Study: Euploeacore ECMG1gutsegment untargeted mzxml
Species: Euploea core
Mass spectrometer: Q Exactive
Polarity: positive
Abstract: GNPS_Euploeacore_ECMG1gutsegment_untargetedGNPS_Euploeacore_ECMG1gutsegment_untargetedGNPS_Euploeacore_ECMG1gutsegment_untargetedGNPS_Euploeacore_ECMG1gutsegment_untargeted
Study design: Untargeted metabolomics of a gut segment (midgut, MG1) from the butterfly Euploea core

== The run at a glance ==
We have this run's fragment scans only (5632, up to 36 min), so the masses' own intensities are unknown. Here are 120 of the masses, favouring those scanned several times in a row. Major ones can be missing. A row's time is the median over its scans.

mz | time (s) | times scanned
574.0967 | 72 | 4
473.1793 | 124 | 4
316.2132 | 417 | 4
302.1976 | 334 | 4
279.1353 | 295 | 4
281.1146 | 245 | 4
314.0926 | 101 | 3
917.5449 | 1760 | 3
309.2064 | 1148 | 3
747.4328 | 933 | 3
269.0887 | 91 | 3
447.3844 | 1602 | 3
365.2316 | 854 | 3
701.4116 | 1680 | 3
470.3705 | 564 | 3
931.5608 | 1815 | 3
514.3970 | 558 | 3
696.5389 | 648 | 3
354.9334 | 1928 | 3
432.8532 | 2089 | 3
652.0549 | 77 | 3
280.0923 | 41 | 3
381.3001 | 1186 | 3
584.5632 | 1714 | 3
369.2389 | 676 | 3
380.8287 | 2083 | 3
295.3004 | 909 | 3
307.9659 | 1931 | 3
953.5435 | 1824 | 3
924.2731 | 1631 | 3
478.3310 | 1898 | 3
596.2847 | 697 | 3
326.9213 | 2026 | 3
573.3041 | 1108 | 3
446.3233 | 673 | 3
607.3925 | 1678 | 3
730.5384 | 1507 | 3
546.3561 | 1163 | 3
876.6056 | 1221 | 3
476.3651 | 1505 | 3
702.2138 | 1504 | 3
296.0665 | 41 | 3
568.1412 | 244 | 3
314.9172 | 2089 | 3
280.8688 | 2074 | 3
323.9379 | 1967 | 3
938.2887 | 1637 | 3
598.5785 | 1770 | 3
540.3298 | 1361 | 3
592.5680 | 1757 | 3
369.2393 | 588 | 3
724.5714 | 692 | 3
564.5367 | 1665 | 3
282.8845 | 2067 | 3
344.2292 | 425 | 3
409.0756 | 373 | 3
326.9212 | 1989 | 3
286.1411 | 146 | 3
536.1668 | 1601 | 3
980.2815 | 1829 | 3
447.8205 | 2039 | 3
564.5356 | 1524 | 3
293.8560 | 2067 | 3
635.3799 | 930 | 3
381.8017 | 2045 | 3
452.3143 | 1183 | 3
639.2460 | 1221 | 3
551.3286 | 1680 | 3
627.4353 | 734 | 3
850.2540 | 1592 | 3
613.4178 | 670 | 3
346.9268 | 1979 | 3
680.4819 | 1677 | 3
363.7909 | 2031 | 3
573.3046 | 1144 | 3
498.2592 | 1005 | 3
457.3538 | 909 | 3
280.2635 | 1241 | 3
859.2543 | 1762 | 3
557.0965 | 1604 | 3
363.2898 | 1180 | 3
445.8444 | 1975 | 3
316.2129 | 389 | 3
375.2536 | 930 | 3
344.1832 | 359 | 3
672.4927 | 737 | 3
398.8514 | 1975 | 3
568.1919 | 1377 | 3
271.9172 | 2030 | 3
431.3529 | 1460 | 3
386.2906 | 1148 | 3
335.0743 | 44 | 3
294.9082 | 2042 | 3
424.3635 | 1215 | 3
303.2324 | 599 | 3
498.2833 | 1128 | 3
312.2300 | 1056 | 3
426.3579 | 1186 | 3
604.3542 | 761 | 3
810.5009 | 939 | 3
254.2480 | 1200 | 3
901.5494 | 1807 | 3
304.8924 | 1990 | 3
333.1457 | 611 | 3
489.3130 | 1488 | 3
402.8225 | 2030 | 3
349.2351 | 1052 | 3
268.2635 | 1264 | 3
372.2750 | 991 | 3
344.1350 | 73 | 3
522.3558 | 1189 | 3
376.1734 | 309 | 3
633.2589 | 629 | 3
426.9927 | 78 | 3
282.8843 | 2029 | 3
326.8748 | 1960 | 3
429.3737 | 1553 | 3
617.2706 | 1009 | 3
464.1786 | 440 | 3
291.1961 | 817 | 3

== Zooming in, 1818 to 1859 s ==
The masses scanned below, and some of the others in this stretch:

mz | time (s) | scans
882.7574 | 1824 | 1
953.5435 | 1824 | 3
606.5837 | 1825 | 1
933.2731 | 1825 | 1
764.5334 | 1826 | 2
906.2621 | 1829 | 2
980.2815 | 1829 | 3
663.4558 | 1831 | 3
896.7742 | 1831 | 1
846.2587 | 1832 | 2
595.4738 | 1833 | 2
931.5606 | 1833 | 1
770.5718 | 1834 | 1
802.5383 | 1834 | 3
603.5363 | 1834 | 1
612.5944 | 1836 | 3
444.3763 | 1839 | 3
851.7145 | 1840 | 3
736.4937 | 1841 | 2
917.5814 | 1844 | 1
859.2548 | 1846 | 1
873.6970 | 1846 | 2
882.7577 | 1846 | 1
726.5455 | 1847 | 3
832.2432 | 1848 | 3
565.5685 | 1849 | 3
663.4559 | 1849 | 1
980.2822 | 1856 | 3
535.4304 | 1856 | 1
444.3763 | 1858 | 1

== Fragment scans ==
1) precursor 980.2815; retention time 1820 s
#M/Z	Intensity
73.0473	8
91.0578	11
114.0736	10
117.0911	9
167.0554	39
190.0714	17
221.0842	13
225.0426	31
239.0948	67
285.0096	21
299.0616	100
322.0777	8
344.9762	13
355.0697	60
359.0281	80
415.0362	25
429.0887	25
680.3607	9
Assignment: Reads as siloxane background ion.

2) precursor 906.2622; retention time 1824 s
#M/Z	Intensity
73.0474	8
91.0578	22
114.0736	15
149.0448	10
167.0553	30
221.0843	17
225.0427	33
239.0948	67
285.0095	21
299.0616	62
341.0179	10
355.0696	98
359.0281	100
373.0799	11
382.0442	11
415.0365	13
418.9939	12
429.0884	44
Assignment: Reads as siloxane background ion.

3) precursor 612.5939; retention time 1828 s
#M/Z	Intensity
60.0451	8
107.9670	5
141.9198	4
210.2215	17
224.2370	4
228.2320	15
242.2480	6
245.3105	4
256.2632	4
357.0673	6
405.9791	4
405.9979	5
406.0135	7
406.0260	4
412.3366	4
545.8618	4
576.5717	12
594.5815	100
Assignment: Probably Cer 38:0;O3, C38H77NO4, as [M+H]+.
Annotated peaks: 60.0451 C2H6NO+ | 210.2215 C14H28N+ | 224.2370 C15H30N+ | 228.2320 C14H30NO+ | 242.2480 C15H32NO+ | 576.5717 C38H74NO2+ loss of 2 H2O | 594.5815 C38H76NO3+ loss of H2O

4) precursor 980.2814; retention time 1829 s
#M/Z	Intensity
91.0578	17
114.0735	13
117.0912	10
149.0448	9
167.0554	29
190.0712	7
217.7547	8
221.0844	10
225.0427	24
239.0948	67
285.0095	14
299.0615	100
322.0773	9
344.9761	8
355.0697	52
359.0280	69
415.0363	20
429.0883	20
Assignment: Reads as siloxane background ion.

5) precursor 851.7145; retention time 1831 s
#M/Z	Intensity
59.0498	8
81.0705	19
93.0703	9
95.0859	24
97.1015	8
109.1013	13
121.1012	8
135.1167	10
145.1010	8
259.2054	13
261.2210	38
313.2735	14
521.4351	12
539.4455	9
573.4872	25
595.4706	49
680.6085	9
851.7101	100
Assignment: Ion formula probably C55H95O6+.
Annotated peaks: 59.0498 C3H7O+ | 81.0705 C6H9+ | 93.0703 C7H9+ | 95.0859 C7H11+ | 97.1015 C7H13+ | 109.1013 C8H13+ | 121.1012 C9H13+ | 135.1167 C10H15+ | 145.1010 C11H13+ | 259.2054 C18H27O+ | 261.2210 C18H29O+ | 313.2735 C19H37O3+ | 521.4351 C36H57O2+ | 539.4455 C36H59O3+ | 573.4872 C37H65O4+ | 595.4706 C39H63O4+ | 680.6085 C46H80O3+• | 851.7101 C55H95O6+ precursor

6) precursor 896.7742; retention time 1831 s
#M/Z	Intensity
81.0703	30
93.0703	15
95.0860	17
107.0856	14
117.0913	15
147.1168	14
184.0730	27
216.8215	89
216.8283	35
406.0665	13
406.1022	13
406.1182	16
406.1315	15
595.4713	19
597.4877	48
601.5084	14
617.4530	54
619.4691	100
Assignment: Fragments with one fitting formula: 147.1168 C11H15+, 117.0913 C6H13O2+, 107.0856 C8H11+, 95.0860 C7H11+, 93.0703 C7H9+, 81.0703 C6H9+.

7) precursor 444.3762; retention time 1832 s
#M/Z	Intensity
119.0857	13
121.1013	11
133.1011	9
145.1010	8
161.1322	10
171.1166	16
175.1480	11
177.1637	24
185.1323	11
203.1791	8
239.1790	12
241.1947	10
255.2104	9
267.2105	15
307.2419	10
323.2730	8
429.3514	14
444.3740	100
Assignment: Fragments with one fitting formula: 171.1166 C13H15+, 161.1322 C12H17+, 145.1010 C11H13+, 133.1011 C10H13+, 121.1013 C9H13+, 119.0857 C9H11+.

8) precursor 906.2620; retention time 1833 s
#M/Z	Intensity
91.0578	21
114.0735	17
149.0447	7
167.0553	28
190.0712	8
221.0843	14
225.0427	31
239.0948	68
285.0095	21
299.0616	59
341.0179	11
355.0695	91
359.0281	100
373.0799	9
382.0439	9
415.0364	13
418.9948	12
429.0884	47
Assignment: Reads as siloxane background ion.

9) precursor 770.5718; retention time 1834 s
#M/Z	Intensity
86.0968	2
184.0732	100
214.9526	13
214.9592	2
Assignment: Composition C43H81NO8P+; not identified further.
Annotated peaks: 184.0732 C5H15NO4P+

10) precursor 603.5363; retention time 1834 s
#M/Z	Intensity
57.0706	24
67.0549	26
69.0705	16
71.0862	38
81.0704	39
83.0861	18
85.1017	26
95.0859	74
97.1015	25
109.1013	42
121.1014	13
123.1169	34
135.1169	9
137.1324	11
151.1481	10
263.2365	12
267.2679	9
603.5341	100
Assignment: Likely formula C39H72O5 ([M+H-H2O]+, ion C39H71O4+). Class: Glycerolipids.
Annotated peaks: 57.0706 C4H9+ | 67.0549 C5H7+ | 69.0705 C5H9+ | 71.0862 C5H11+ | 81.0704 C6H9+ | 83.0861 C6H11+ | 85.1017 C6H13+ | 95.0859 C7H11+ | 97.1015 C7H13+ | 109.1013 C8H13+ | 121.1014 C9H13+ | 123.1169 C9H15+ | 135.1169 C10H15+ | 137.1324 C10H17+ | 151.1481 C11H19+ | 263.2365 C18H31O+ | 267.2679 C18H35O+ | 603.5341 C39H71O4+ precursor

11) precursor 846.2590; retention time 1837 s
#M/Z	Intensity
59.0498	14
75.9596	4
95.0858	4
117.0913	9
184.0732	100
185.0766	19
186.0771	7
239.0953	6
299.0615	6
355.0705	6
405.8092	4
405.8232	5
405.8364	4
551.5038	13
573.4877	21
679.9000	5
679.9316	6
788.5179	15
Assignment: Fragments with one fitting formula: 117.0913 C6H13O2+, 59.0498 C3H7O+.

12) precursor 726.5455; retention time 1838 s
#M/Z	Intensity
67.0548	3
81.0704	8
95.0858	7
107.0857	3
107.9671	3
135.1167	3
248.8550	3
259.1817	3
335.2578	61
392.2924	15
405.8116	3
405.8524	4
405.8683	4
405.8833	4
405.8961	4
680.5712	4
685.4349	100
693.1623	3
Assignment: Fragments with one fitting formula: 95.0858 C7H11+, 81.0704 C6H9+.

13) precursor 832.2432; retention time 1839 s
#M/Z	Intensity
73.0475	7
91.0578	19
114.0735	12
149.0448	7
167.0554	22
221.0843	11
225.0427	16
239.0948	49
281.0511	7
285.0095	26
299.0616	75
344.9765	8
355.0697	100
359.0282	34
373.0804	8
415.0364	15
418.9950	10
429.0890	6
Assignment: Reads as siloxane background ion.

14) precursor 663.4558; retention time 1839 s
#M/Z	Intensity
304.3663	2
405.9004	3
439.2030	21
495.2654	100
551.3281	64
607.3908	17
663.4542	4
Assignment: Likely Tris(2,4-di-tert-butylphenyl)phosphate, CC(C)(C)c1ccc(OP(=O)(Oc2ccc(C(C)(C)C)cc2C(C)(C)C)Oc2ccc(C(C)(C)C)cc2C(C)(C)C)c(C(C)(C)C)c1 (C42H63O4P, [M+H]+). Class: Organic phosphoric acids and derivatives.
Annotated peaks: 439.2030 C26H32O4P+ | 495.2654 C30H40O4P+ loss of C12H24 | 551.3281 C34H48O4P+ loss of C8H16 | 607.3908 C38H56O4P+ loss of C4H8 | 663.4542 C42H64O4P+ precursor
Candidates for C42H63O4P [M+H]+, with the chance of each: 79% Tris(2,4-di-tert-butylphenyl)phosphate, CC(C)(C)c1ccc(OP(=O)(Oc2ccc(C(C)(C)C)cc2C(C)(C)C)Oc2ccc(C(C)(C)C)cc2C(C)(C)C)c(C(C)(C)C)c1 | 4% tris(3,5-ditert-butylphenyl) phosphate, CC(C)(C)c1cc(OP(=O)(Oc2cc(C(C)(C)C)cc(C(C)(C)C)c2)Oc2cc(C(C)(C)C)cc(C(C)(C)C)c2)cc(C(C)(C)C)c1 | 17% other

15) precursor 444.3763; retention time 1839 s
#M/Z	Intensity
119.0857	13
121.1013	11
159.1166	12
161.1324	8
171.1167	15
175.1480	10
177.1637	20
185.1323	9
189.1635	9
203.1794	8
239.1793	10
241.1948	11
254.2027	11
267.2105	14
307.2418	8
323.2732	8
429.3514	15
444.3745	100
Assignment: Fragments with one fitting formula: 171.1167 C13H15+, 161.1324 C12H17+, 159.1166 C12H15+, 121.1013 C9H13+, 119.0857 C9H11+.

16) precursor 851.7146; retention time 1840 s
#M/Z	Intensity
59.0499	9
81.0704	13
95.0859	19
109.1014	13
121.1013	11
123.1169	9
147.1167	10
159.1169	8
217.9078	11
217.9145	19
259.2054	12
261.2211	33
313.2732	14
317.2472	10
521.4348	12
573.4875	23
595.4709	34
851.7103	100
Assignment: Ion formula probably C55H95O6+.
Annotated peaks: 59.0499 C3H7O+ | 81.0704 C6H9+ | 95.0859 C7H11+ | 109.1014 C8H13+ | 121.1013 C9H13+ | 123.1169 C9H15+ | 147.1167 C11H15+ | 159.1169 C12H15+ | 259.2054 C18H27O+ | 261.2211 C18H29O+ | 313.2732 C19H37O3+ | 317.2472 C21H33O2+ | 521.4348 C36H57O2+ | 573.4875 C37H65O4+ | 595.4709 C39H63O4+ | 851.7103 C55H95O6+ precursor

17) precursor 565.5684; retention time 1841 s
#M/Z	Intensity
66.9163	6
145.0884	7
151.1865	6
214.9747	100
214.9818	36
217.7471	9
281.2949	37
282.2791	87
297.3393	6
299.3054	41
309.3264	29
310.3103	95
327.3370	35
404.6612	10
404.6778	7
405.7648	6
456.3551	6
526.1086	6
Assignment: Ion formula probably C36H73N2O2+.
Annotated peaks: 281.2949 C18H37N2+ | 282.2791 C18H36NO+ | 299.3054 C18H39N2O+ | 309.3264 C20H41N2+ | 310.3103 C20H40NO+ | 327.3370 C20H43N2O+
Candidates for C36H72N2O2 [M+H]+, with the chance of each: 35% N-[2-(hexadecanoylamino)ethyl]octadecanamide, CCCCCCCCCCCCCCCCCC(=O)NCCNC(=O)CCCCCCCCCCCCCCC | 9% N-[4-(hexadecanoylamino)butyl]hexadecanamide, CCCCCCCCCCCCCCCC(=O)NCCCCNC(=O)CCCCCCCCCCCCCCC | 56% other

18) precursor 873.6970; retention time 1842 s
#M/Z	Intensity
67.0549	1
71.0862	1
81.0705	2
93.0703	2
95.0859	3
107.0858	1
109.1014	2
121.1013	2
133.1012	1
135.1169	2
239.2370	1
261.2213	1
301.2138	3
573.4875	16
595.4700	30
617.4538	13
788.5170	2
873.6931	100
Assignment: Likely formula C55H94O6 ([M+Na]+, ion C55H94NaO6+). Class: Glycerolipids.
Annotated peaks: 81.0705 C6H9+ | 93.0703 C7H9+ | 95.0859 C7H11+ | 109.1014 C8H13+ | 121.1013 C9H13+ | 135.1169 C10H15+ | 239.2370 C16H31O+ | 301.2138 C18H30NaO2+ | 617.4538 C39H62NaO4+ | 873.6931 C55H94NaO6+ precursor

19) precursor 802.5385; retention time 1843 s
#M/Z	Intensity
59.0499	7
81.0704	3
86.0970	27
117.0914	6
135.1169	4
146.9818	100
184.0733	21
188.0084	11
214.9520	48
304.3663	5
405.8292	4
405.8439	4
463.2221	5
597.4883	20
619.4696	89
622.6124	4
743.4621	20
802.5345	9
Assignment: Likely formula C44H78NO8P ([M+Na]+, ion C44H78NNaO8P+). Class: Glycerophospholipids.
Annotated peaks: 59.0499 C3H7O+ | 86.0970 C5H12N+ | 117.0914 C6H13O2+ | 135.1169 C10H15+ | 146.9818 C2H5NaO4P+ | 188.0084 C4H8NNaO4P+ | 463.2221 C23H37NaO6P+ | 743.4621 C41H69NaO8P+ loss of C3H9N | 802.5345 C44H78NNaO8P+ precursor

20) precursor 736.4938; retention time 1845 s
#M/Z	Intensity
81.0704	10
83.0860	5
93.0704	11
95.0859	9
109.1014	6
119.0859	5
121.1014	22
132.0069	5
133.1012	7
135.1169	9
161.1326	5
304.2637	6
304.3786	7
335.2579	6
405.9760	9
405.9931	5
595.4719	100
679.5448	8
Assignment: Lipid: PE 36:6 (C41H70NO8P, [M+H]+).
Annotated peaks: 81.0704 C6H9+ | 83.0860 C6H11+ | 93.0704 C7H9+ | 95.0859 C7H11+ | 109.1014 C8H13+ | 119.0859 C9H11+ | 121.1014 C9H13+ | 133.1012 C10H13+ | 135.1169 C10H15+ | 161.1326 C12H17+ | 304.2637 C20H34NO+ | 335.2579 C21H35O3+ | 595.4719 C39H63O4+ loss of C2H8NO4P

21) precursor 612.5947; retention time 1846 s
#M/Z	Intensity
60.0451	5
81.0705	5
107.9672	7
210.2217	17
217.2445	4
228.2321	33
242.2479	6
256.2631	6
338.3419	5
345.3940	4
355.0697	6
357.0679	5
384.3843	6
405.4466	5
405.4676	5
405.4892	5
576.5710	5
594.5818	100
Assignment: Likely formula C38H77NO4 ([M+H]+, ion C38H78NO4+). Class: Sphingolipids.
Annotated peaks: 60.0451 C2H6NO+ | 81.0705 C6H9+ | 210.2217 C14H28N+ | 228.2321 C14H30NO+ | 242.2479 C15H32NO+ | 256.2631 C16H34NO+ | 338.3419 C22H44NO+ | 384.3843 C24H50NO2+ | 405.4466 C29H57+ | 576.5710 C38H74NO2+ loss of 2 H2O | 594.5818 C38H76NO3+ loss of H2O

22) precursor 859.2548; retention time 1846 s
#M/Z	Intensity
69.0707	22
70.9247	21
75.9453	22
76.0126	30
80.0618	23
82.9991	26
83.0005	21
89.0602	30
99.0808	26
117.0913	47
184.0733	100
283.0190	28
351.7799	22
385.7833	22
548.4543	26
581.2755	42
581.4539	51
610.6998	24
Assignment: Fragments with one fitting formula: 117.0913 C6H13O2+, 99.0808 C6H11O+, 89.0602 C4H9O2+, 69.0707 C5H9+.

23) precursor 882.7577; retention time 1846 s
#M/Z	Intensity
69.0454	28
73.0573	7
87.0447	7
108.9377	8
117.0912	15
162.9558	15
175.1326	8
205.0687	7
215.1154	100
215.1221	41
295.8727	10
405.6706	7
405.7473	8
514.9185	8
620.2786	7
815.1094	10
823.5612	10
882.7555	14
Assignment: Fragments with one fitting formula: 117.0912 C6H13O2+, 87.0447 C4H7O2+, 69.0454 C3H5N2+.

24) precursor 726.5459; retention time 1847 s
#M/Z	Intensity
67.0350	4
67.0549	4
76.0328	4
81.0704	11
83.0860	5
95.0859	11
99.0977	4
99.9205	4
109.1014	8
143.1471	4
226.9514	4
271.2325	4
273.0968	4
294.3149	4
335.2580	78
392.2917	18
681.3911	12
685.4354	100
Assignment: Composition C41H77NO7P+; not identified further. Class: Glycerophospholipids.
Annotated peaks: 67.0549 C5H7+ | 81.0704 C6H9+ | 83.0860 C6H11+ | 95.0859 C7H11+ | 109.1014 C8H13+ | 294.3149 C20H40N+ | 335.2580 C21H35O3+ | 392.2917 C20H43NO4P+

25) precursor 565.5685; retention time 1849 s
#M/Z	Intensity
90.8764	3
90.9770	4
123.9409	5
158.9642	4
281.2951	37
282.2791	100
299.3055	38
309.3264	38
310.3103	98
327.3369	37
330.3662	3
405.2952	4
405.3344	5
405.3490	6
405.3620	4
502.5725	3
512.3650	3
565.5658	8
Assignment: [M+H]+ of C36H72N2O2; probably N-[2-(hexadecanoylamino)ethyl]octadecanamide, CCCCCCCCCCCCCCCCCC(=O)NCCNC(=O)CCCCCCCCCCCCCCC or a near isomer.
Annotated peaks: 281.2951 C18H37N2+ | 282.2791 C18H36NO+ | 299.3055 C18H39N2O+ | 309.3264 C20H41N2+ | 310.3103 C20H40NO+ | 327.3369 C20H43N2O+ | 565.5658 C36H73N2O2+ precursor

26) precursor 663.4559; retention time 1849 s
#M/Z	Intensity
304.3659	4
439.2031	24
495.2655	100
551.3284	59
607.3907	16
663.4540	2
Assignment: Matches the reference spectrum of Tris(2,4-di-tert-butylphenyl)phosphate. Formula C42H63O4P, ion [M+H]+, structure CC(C)(C)c1ccc(OP(=O)(Oc2ccc(C(C)(C)C)cc2C(C)(C)C)Oc2ccc(C(C)(C)C)cc2C(C)(C)C)c(C(C)(C)C)c1. (Organic phosphoric acids and derivatives).
Annotated peaks: 439.2031 C26H32O4P+ | 495.2655 C30H40O4P+ loss of C12H24 | 551.3284 C34H48O4P+ loss of C8H16 | 607.3907 C38H56O4P+ loss of C4H8 | 663.4540 C42H64O4P+ precursor

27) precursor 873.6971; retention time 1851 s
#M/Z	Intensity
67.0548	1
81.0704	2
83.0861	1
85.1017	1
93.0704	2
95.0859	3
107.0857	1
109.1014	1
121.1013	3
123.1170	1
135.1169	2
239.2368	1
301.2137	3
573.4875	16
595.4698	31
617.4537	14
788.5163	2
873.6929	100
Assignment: Likely formula C55H94O6 ([M+Na]+, ion C55H94NaO6+). Class: Glycerolipids.
Annotated peaks: 81.0704 C6H9+ | 93.0704 C7H9+ | 95.0859 C7H11+ | 109.1014 C8H13+ | 121.1013 C9H13+ | 135.1169 C10H15+ | 239.2368 C16H31O+ | 301.2137 C18H30NaO2+ | 595.4698 C37H64NaO4+ | 617.4537 C39H62NaO4+ | 873.6929 C55H94NaO6+ precursor

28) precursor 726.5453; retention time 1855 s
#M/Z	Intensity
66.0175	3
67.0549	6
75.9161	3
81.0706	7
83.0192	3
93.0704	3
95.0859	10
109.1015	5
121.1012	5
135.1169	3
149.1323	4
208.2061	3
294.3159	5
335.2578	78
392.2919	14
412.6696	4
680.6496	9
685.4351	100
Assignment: Composition C41H77NO7P+; not identified further. Some main peaks are unassigned, so the spectrum may be mixed.

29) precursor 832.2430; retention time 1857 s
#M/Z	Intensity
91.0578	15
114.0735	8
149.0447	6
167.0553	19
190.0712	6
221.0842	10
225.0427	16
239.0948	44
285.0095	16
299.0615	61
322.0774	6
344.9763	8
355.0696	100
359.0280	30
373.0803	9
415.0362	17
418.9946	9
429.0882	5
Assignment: Reads as siloxane background ion.

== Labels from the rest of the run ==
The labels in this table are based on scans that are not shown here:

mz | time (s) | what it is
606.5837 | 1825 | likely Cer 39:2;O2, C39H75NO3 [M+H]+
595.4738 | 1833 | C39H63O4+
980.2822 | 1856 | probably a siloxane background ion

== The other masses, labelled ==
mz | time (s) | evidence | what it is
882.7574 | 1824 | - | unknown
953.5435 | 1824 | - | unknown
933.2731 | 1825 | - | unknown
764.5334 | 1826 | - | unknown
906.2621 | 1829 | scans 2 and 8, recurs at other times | probably a siloxane background ion (perhaps background, or a peak's tail)
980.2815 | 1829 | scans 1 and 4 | probably a siloxane background ion
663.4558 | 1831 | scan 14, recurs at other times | likely Tris(2,4-di-tert-butylphenyl)phosphate, C42H63O4P [M+H]+, usually a lab contaminant (perhaps background, or a peak's tail)
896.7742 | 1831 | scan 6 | unknown
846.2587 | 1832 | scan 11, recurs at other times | unknown (perhaps background, or a peak's tail)
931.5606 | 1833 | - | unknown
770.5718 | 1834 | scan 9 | C43H81NO8P+
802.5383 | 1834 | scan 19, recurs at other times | probably C44H78NO8P [M+Na]+ (perhaps background, or a peak's tail)
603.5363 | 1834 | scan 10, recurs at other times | probably C39H72O5 [M+H-H2O]+ (perhaps background, or a peak's tail)
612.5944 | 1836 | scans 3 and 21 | likely Cer 38:0;O3, C38H77NO4 [M+H]+
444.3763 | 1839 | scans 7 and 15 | unknown
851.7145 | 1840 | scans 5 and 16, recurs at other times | tentatively C55H95O6+ (perhaps background, or a peak's tail)
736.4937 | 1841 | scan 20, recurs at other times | PE 36:6, C41H70NO8P [M+H]+ (perhaps background, or a peak's tail)
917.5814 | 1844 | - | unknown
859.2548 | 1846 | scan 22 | unknown
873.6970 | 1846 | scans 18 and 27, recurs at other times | probably C55H94O6 [M+Na]+ (perhaps background, or a peak's tail)
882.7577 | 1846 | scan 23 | unknown
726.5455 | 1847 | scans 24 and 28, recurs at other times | C41H77NO7P+ (perhaps background, or a peak's tail)
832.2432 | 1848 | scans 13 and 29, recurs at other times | probably a siloxane background ion (perhaps background, or a peak's tail)
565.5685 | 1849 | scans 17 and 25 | likely N-[2-(hexadecanoylamino)ethyl]octadecanamide or an isomer, C36H72N2O2 [M+H]+, usually a lab contaminant
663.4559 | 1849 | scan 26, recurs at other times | putatively Tris(2,4-di-tert-butylphenyl)phosphate, C42H63O4P [M+H]+, usually a lab contaminant (perhaps background, or a peak's tail)
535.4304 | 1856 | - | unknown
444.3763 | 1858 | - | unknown